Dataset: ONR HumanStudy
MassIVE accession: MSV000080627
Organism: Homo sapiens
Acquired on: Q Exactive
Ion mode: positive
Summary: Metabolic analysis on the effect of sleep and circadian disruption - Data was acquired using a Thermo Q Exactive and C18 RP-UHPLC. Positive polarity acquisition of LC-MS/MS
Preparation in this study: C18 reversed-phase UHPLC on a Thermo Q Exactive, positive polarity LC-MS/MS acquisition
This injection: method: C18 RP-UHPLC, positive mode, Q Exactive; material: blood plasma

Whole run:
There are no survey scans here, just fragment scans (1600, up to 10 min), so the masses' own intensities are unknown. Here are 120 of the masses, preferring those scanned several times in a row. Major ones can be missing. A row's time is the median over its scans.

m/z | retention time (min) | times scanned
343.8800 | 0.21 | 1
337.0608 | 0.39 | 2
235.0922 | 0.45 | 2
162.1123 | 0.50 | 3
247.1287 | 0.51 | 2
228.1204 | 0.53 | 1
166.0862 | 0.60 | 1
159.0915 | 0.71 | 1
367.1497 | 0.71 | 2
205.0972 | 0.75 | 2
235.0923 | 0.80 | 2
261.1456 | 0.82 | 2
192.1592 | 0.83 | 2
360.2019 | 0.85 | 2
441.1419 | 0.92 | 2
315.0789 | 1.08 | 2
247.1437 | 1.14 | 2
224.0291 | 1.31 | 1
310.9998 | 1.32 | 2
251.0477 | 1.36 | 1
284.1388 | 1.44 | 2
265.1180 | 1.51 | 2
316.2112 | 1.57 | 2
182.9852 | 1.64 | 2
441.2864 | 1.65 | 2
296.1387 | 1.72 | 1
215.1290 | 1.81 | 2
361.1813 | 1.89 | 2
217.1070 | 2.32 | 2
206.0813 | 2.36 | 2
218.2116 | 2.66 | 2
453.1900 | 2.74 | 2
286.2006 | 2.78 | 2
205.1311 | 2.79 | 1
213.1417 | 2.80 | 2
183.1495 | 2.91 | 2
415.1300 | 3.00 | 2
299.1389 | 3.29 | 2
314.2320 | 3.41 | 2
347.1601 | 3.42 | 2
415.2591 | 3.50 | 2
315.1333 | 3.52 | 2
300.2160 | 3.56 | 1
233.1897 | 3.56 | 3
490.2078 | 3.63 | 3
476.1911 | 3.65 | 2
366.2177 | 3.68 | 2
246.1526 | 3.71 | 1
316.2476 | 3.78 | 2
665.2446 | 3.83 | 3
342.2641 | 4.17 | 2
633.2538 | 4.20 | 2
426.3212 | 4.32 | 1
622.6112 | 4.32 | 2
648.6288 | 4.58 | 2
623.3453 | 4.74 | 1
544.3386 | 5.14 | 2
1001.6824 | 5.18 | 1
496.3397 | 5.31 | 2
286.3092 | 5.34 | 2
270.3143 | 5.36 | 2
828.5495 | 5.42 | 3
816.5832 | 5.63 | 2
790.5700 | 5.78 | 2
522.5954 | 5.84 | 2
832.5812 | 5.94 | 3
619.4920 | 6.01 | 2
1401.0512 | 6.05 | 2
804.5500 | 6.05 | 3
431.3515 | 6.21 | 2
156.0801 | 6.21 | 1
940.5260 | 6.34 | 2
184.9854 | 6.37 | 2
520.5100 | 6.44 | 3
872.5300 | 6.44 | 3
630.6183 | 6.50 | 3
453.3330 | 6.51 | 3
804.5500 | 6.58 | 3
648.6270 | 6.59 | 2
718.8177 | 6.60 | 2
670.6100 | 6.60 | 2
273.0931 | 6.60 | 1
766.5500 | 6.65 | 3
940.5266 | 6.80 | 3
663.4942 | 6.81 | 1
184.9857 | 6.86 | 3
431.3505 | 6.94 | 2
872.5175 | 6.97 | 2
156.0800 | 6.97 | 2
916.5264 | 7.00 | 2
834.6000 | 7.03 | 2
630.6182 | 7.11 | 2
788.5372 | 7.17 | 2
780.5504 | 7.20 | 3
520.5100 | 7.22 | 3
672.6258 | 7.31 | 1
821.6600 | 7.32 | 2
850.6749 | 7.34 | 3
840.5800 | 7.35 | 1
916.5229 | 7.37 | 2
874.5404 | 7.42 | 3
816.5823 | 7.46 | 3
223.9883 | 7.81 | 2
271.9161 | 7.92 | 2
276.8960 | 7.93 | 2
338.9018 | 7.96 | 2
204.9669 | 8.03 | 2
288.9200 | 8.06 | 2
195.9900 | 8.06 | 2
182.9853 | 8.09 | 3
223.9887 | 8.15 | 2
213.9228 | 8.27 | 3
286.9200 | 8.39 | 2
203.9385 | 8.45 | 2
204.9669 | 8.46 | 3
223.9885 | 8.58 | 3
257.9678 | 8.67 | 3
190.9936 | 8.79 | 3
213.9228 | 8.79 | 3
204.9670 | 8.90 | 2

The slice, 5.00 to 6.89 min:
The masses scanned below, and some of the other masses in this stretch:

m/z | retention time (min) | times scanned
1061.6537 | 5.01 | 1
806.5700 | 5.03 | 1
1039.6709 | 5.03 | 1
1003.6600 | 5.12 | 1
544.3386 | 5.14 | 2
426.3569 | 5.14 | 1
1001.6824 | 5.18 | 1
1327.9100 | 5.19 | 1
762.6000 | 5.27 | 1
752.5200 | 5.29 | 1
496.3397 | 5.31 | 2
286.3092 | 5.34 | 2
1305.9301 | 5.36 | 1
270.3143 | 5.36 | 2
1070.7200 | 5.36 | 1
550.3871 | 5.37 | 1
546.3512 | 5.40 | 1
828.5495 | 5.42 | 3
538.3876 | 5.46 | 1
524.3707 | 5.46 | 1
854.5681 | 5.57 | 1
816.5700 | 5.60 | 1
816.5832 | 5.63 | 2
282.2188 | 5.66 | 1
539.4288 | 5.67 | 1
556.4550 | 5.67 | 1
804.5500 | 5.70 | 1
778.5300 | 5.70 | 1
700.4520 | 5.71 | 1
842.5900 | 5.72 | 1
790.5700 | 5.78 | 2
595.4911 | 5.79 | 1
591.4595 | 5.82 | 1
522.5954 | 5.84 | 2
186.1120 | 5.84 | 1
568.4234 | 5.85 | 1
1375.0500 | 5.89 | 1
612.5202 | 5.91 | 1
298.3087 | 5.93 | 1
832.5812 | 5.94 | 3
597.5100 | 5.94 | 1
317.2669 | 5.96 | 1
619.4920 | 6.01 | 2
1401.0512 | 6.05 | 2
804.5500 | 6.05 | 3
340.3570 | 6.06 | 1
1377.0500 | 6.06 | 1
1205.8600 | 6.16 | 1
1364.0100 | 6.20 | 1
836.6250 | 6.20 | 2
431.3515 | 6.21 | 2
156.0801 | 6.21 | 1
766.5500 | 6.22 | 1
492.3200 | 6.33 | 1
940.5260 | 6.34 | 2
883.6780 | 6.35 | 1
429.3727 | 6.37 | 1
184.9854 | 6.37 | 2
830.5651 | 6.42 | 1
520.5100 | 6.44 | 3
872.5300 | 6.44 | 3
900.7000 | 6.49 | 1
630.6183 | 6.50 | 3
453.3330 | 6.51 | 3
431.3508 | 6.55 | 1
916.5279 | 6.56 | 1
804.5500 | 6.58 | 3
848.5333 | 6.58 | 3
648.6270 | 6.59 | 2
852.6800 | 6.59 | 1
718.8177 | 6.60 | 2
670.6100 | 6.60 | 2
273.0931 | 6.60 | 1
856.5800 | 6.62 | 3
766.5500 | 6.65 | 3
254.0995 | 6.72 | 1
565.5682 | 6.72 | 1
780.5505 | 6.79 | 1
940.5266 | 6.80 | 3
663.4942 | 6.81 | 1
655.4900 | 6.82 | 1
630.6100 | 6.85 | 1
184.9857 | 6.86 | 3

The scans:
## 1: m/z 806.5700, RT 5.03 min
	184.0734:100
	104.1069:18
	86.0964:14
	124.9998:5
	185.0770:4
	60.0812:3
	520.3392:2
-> Level 3: PC 38:6 | C46H80NO8P | [M+H]+.
Assigned peaks: 184.0734 C5H15NO4P+; 124.9998 C2H6O4P+; 104.1069 C5H14NO+; 86.0964 C5H12N+

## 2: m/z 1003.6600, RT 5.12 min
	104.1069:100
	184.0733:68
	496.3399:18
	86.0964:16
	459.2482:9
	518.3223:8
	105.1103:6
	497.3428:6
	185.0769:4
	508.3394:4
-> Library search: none. Formula: undetermined. Small ions: 104.1069 C5H14NO+, 86.0964 C5H12N+.

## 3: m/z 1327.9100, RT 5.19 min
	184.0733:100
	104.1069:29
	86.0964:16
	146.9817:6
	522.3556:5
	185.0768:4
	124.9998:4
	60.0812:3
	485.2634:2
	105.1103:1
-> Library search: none. Formula: undetermined. Small ions: 104.1069 C5H14NO+, 86.0964 C5H12N+.

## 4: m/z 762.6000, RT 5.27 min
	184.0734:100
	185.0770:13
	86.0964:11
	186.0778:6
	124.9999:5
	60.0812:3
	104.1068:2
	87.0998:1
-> [M+H]+ of PC 34:0, C42H84NO8P (rule-based lipid annotation).
Assigned peaks: 184.0734 C5H15NO4P+; 124.9999 C2H6O4P+; 86.0964 C5H12N+

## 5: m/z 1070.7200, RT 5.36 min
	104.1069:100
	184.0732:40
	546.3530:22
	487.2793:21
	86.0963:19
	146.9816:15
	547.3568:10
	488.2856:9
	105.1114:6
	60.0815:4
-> Ion formula C52H108N2NaO14P2+; adduct and structure open. What was isolated is the M+1 isotope of that ion. Confidence 0.91.

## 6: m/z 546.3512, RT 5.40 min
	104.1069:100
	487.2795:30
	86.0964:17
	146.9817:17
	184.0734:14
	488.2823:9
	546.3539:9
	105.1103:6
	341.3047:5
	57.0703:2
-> Ion formula C26H54NNaO7P+; adduct and structure open. Confidence 1.00. Likely class: Glycerophospholipids.
Assigned peaks: 546.3539 C26H54NNaO7P+ precursor; 487.2795 C23H45NaO7P+; 341.3047 C21H41O3+; 146.9817 C2H5NaO4P+; 104.1069 C5H14NO+; 86.0964 C5H12N+

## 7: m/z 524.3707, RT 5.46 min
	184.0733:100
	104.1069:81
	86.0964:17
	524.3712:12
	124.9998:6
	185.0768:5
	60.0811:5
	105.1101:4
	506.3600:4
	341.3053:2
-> [M+H]+ of LPC 18:0, C26H54NO7P (rule-based lipid annotation).
Assigned peaks: 524.3712 C26H55NO7P+ precursor; 506.3600 C26H53NO6P+; 184.0733 C5H15NO4P+; 124.9998 C2H6O4P+; 104.1069 C5H14NO+; 86.0964 C5H12N+; 60.0811 C3H10N+

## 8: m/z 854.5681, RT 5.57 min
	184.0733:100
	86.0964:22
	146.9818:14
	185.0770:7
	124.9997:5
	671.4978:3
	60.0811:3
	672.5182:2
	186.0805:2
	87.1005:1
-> Lipid PC 42:10 (C50H80NO8P, [M+H]+); chains and positions are not fixed. Confidence 0.97.
Assigned peaks: 184.0733 C5H15NO4P+; 124.9997 C2H6O4P+; 86.0964 C5H12N+

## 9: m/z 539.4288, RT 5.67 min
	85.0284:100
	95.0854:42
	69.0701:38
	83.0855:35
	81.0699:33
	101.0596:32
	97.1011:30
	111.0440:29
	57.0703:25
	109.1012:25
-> Tentative composition C32H59O6+. This ion alone may not settle the call. Confidence 0.65.
Assigned peaks: 111.0440 C6H7O2+; 109.1012 C8H13+; 101.0596 C5H9O2+; 97.1011 C7H13+; 95.0854 C7H11+; 85.0284 C4H5O2+; 83.0855 C6H11+; 81.0699 C6H9+; 69.0701 C5H9+; 57.0703 C4H9+

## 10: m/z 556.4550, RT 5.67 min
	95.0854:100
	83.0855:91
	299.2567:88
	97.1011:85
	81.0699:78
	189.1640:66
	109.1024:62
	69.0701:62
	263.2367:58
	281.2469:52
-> Ion formula C32H62NO6+; adduct and structure open. Confidence 0.90. Likely class: Fatty Acyls.
Assigned peaks: 299.2567 C18H35O3+; 281.2469 C18H33O2+; 263.2367 C18H31O+; 189.1640 C14H21+; 97.1011 C7H13+; 95.0854 C7H11+; 83.0855 C6H11+; 81.0699 C6H9+; 69.0701 C5H9+

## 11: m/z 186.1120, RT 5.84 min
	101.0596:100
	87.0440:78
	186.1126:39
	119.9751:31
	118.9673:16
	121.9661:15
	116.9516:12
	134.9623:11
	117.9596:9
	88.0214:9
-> Ion formula C9H16NO3+; adduct and structure open. A better scan would help confirm this. Confidence 0.97.
Assigned peaks: 186.1126 C9H16NO3+ precursor; 101.0596 C5H9O2+; 87.0440 C4H7O2+

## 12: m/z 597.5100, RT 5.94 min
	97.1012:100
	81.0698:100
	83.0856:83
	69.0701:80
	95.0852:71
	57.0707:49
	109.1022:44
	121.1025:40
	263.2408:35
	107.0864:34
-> Ion formula C36H69O6+; adduct and structure open. Confidence 0.92. Likely class: Fatty Acyls.
Assigned peaks: 107.0864 C8H11+; 97.1012 C7H13+; 95.0852 C7H11+; 83.0856 C6H11+; 81.0698 C6H9+; 69.0701 C5H9+; 57.0707 C4H9+

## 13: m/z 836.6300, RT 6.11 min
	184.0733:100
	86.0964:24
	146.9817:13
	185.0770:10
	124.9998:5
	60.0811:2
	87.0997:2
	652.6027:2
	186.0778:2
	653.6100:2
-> Tentative composition C47H92KNO6P+. This ion alone may not settle the call. Confidence 0.67.
Assigned peaks: 86.0964 C5H12N+

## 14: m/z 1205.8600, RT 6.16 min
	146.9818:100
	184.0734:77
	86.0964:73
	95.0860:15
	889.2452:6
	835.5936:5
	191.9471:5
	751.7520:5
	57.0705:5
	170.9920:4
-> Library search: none. Formula: undetermined. Small ions: 95.0860 C7H11+, 86.0964 C5H12N+.

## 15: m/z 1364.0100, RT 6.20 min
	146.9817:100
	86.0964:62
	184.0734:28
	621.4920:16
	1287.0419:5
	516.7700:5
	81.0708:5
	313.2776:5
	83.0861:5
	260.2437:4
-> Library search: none. Formula: undetermined. Small ions: 86.0964 C5H12N+, 81.0708 C6H9+.

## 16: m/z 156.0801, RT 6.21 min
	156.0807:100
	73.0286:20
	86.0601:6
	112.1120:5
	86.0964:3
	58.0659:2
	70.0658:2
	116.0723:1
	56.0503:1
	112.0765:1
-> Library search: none. Formula: undetermined. Small ions: 56.0503 C3H6N+.

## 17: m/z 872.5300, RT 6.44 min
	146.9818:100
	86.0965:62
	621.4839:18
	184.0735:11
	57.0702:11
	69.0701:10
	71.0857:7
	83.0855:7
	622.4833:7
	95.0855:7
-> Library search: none. Formula: undetermined. Small ions: 95.0855 C7H11+, 86.0965 C5H12N+, 83.0855 C6H11+, 71.0857 C5H11+, 69.0701 C5H9+, 57.0702 C4H9+.

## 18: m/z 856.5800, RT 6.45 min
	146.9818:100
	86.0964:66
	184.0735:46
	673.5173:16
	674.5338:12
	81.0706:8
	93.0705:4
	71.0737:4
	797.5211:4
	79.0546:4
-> Tentatively the lipid PC 40:6 (C48H84NO8P, [M+Na]+). Confidence 0.51.
Assigned peaks: 146.9818 C2H5NaO4P+; 93.0705 C7H9+; 86.0964 C5H12N+; 81.0706 C6H9+; 79.0546 C6H7+

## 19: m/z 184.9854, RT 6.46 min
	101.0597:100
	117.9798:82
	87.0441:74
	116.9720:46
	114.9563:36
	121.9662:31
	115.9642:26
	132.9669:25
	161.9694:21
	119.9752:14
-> Reads as inorganic or metal-containing ion. Confidence 0.80.

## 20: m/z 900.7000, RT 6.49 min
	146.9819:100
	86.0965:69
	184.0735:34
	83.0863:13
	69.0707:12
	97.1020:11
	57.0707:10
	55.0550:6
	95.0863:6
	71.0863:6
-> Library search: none. Formula: undetermined. Small ions: 97.1020 C7H13+, 95.0863 C7H11+, 86.0965 C5H12N+, 83.0863 C6H11+, 71.0863 C5H11+, 69.0707 C5H9+, 57.0707 C4H9+, 55.0550 C4H7+.

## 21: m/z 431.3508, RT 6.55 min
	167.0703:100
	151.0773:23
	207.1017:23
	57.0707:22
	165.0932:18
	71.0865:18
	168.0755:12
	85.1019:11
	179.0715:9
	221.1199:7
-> Likely formula C28H46O3 ([M+H]+, ion C28H47O3+). Confidence 0.74.
Possible structures for C28H46O3 [M+H]+ (probability): CC(=CCC1=C(O)C(C)=C(C)C(=O)C1=O)CCCC(C)CCCC(C)CCCC(C)C (0.25); CC1=C(C)C2=C(CCC(C)(CCCC(C)CCCC(C)CCCC(C)C)O2)C(=O)C1=O (0.19); 2-hexadecyl-2,7,8-trimethyl-3,4-dihydrochromene-5,6-dione, CCCCCCCCCCCCCCCCC1(C)CCC2=C(O1)C(C)=C(C)C(=O)C2=O (0.03); none of these (0.53)
Assigned peaks: 207.1017 C12H15O3+; 167.0703 C9H11O3+; 85.1019 C6H13+; 71.0865 C5H11+; 57.0707 C4H9+

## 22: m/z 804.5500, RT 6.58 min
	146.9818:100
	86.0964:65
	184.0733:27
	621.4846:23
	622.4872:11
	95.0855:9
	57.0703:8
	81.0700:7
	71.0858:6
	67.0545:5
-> Likely formula C44H80NO8P ([M+Na]+, ion C44H80NNaO8P+). Confidence 0.75. Likely class: Glycerophospholipids.
Assigned peaks: 146.9818 C2H5NaO4P+; 95.0855 C7H11+; 86.0964 C5H12N+; 81.0700 C6H9+; 71.0858 C5H11+; 67.0545 C5H7+; 57.0703 C4H9+

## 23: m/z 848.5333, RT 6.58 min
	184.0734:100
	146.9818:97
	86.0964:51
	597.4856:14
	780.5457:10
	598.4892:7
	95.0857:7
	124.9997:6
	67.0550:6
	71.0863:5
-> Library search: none. Formula: undetermined. Small ions: 95.0857 C7H11+, 86.0964 C5H12N+, 71.0863 C5H11+, 67.0550 C5H7+.

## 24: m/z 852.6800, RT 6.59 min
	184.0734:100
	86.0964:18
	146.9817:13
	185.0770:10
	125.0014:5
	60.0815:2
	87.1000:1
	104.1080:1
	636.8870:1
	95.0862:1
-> Tentatively the lipid PC O-42:4 (C50H94NO7P, [M+H]+). Confidence 0.68.
Assigned peaks: 184.0734 C5H15NO4P+; 86.0964 C5H12N+

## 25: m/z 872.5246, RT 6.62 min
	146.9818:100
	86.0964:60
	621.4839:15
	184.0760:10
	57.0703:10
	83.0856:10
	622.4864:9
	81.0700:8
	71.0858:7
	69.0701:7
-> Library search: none. Formula: undetermined. Small ions: 86.0964 C5H12N+, 83.0856 C6H11+, 81.0700 C6H9+, 71.0858 C5H11+, 69.0701 C5H9+, 57.0703 C4H9+.

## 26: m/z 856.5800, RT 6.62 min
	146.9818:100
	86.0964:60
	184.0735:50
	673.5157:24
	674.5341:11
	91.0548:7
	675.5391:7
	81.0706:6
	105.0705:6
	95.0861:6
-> Likely formula C48H84NO8P ([M+Na]+, ion C48H84NNaO8P+). Confidence 0.87. Likely class: Glycerophospholipids.
Assigned peaks: 146.9818 C2H5NaO4P+; 105.0705 C8H9+; 95.0861 C7H11+; 91.0548 C7H7+; 86.0964 C5H12N+; 81.0706 C6H9+

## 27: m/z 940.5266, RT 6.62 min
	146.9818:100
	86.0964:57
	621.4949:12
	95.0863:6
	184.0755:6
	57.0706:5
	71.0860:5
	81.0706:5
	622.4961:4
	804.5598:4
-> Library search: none. Formula: undetermined. Small ions: 95.0863 C7H11+, 86.0964 C5H12N+, 71.0860 C5H11+, 57.0706 C4H9+.

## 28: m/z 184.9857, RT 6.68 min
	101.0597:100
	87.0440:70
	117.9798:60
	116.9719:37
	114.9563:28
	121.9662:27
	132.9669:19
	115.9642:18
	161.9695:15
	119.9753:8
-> Reads as inorganic or metal-containing ion. Confidence 0.80.

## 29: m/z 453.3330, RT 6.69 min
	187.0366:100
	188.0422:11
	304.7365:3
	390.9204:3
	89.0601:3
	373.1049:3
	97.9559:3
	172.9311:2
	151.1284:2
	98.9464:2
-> Comes out with scan 21, and together they fit one molecule, C28H46O3, as [M+H]+ there and [M+Na]+ here. Going by this scan only: Tentative composition C30H45O3+. A better scan would help confirm this. Much of the strong signal is not assigned to this ion.

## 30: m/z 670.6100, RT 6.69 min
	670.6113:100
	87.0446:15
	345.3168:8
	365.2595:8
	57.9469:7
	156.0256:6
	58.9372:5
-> Ion formula C42H81NNaO3+; adduct and structure open. This ion alone may not settle the call.

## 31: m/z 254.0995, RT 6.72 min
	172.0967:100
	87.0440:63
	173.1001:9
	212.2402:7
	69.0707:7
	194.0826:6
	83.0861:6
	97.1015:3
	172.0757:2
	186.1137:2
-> [M+Na]+ of C10H17NO5; best candidate, uncertain: 2-[acetyl(2-acetyloxyethyl)amino]ethyl acetate, CC(=O)OCCN(CCOC(C)=O)C(C)=O. Confidence 0.64. Likely class: Carboxylic acids and derivatives.
Possible structures for C10H17NO5 [M+Na]+ (probability): 2-[acetyl(2-acetyloxyethyl)amino]ethyl acetate, CC(=O)OCCN(CCOC(C)=O)C(C)=O (0.64); none of these (0.36)
Assigned peaks: 172.0967 C8H14NO3+; 87.0440 C4H7O2+; 83.0861 C6H11+; 69.0707 C5H9+

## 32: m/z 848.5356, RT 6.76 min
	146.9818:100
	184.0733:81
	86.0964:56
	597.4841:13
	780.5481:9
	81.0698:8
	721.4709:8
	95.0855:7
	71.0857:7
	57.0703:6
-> Tentative composition C45H80NNaO10P+. This ion alone may not settle the call. Confidence 0.66.
Assigned peaks: 146.9818 C2H5NaO4P+; 95.0855 C7H11+; 86.0964 C5H12N+; 81.0698 C6H9+; 71.0857 C5H11+; 57.0703 C4H9+

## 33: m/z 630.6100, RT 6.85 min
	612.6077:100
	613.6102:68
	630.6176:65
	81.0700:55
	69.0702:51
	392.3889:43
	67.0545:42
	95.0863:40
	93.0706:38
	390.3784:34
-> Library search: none. Formula: undetermined. Small ions: 95.0863 C7H11+, 93.0706 C7H9+, 81.0700 C6H9+, 69.0702 C5H9+, 67.0545 C5H7+.

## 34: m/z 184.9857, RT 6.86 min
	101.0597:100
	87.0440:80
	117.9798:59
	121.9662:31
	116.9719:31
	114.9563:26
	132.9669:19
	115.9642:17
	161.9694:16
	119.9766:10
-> Reads as inorganic or metal-containing ion. Confidence 0.80.

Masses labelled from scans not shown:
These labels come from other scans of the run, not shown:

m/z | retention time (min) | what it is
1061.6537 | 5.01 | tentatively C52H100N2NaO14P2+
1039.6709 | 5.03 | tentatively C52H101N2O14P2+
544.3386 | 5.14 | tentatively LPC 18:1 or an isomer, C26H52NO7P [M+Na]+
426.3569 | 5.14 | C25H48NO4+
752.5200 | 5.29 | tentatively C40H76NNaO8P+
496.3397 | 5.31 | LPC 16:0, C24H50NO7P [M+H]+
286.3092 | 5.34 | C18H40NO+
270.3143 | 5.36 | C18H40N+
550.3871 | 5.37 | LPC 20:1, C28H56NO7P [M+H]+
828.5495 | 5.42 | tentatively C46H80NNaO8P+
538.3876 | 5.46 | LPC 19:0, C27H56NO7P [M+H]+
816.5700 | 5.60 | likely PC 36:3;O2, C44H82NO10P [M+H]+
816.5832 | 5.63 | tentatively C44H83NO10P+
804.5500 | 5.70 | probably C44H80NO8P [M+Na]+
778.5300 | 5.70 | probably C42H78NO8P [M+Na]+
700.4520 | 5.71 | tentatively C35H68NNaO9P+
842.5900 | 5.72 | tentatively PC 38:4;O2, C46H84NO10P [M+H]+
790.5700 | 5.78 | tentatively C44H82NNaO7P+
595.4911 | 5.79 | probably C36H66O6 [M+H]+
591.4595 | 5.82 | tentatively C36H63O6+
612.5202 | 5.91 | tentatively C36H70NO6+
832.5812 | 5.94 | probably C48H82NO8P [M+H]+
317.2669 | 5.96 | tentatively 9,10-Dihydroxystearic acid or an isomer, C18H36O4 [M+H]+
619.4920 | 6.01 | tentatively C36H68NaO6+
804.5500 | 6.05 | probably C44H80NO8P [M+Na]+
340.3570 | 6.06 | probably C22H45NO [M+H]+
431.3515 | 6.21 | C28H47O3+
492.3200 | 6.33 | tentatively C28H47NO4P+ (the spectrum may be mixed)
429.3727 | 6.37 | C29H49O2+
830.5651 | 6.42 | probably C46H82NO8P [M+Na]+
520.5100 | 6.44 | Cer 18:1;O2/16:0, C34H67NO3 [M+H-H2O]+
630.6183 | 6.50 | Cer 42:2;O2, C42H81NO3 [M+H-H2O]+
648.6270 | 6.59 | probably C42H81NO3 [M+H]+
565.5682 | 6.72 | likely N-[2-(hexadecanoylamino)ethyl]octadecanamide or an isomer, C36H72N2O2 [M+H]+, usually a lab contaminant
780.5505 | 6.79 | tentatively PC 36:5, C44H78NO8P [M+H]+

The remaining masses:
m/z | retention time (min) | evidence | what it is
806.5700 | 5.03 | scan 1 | PC 38:6, C46H80NO8P [M+H]+
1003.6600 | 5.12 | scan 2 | unknown
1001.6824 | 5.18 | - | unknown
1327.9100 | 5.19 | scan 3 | unknown
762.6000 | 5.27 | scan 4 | PC 34:0, C42H84NO8P [M+H]+
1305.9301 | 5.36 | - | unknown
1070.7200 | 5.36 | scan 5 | perhaps an isotope peak of C52H108N2NaO14P2+
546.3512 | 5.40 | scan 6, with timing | probably [M+Na]+ of the molecule that gives 524.3707 (LPC 18:0)
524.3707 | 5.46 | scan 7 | LPC 18:0, C26H54NO7P [M+H]+
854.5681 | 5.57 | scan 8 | PC 42:10, C50H80NO8P [M+H]+
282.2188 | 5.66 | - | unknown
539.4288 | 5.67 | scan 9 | tentatively C32H59O6+
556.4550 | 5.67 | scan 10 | C32H62NO6+
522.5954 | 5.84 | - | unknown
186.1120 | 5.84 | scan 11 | probably C9H16NO3+
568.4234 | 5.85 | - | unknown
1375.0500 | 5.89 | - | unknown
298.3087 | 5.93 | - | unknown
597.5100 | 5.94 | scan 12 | C36H69O6+
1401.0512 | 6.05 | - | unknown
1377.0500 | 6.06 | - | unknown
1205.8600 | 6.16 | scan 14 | unknown
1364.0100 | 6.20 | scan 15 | unknown
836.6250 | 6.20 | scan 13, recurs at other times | tentatively C47H92KNO6P+ (perhaps background, or a peak's tail)
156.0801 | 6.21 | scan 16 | unknown
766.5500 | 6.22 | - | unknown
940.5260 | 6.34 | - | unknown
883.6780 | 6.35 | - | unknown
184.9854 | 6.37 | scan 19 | probably an inorganic or metal-containing ion
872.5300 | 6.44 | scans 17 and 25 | unknown
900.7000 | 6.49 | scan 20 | unknown
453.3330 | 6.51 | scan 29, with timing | tentatively C30H45O3+ (the spectrum may be mixed), though it may just be [M+Na]+ of the molecule that gives 431.3508 (C28H46O3)
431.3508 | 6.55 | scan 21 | probably C28H46O3 [M+H]+
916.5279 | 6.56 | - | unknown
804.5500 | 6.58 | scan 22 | probably C44H80NO8P [M+Na]+
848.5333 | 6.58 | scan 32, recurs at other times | tentatively C45H80NNaO10P+ (perhaps background, or a peak's tail)
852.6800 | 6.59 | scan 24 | tentatively PC O-42:4, C50H94NO7P [M+H]+
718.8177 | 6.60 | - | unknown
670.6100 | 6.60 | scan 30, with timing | probably [M+Na]+ of the molecule that gives 648.6270 (C42H81NO3)
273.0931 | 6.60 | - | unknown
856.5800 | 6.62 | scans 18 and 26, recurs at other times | tentatively PC 40:6, C48H84NO8P [M+Na]+ (perhaps background, or a peak's tail)
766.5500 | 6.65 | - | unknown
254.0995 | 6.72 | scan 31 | tentatively 2-[acetyl(2-acetyloxyethyl)amino]ethyl acetate, C10H17NO5 [M+Na]+, usually a lab contaminant
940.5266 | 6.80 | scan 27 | unknown
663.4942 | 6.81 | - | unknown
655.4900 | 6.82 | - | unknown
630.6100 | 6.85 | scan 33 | unknown
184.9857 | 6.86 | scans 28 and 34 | probably an inorganic or metal-containing ion

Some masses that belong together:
- At 5.46 min, 2 masses probably come from one molecule, LPC 18:0 (C26H54NO7P): 524.3707 [M+H]+ and 546.3512 [M+Na]+.
- At 6.59 min, 2 masses probably come from one molecule, C42H81NO3: 648.6270 [M+H]+ and 670.6100 [M+Na]+.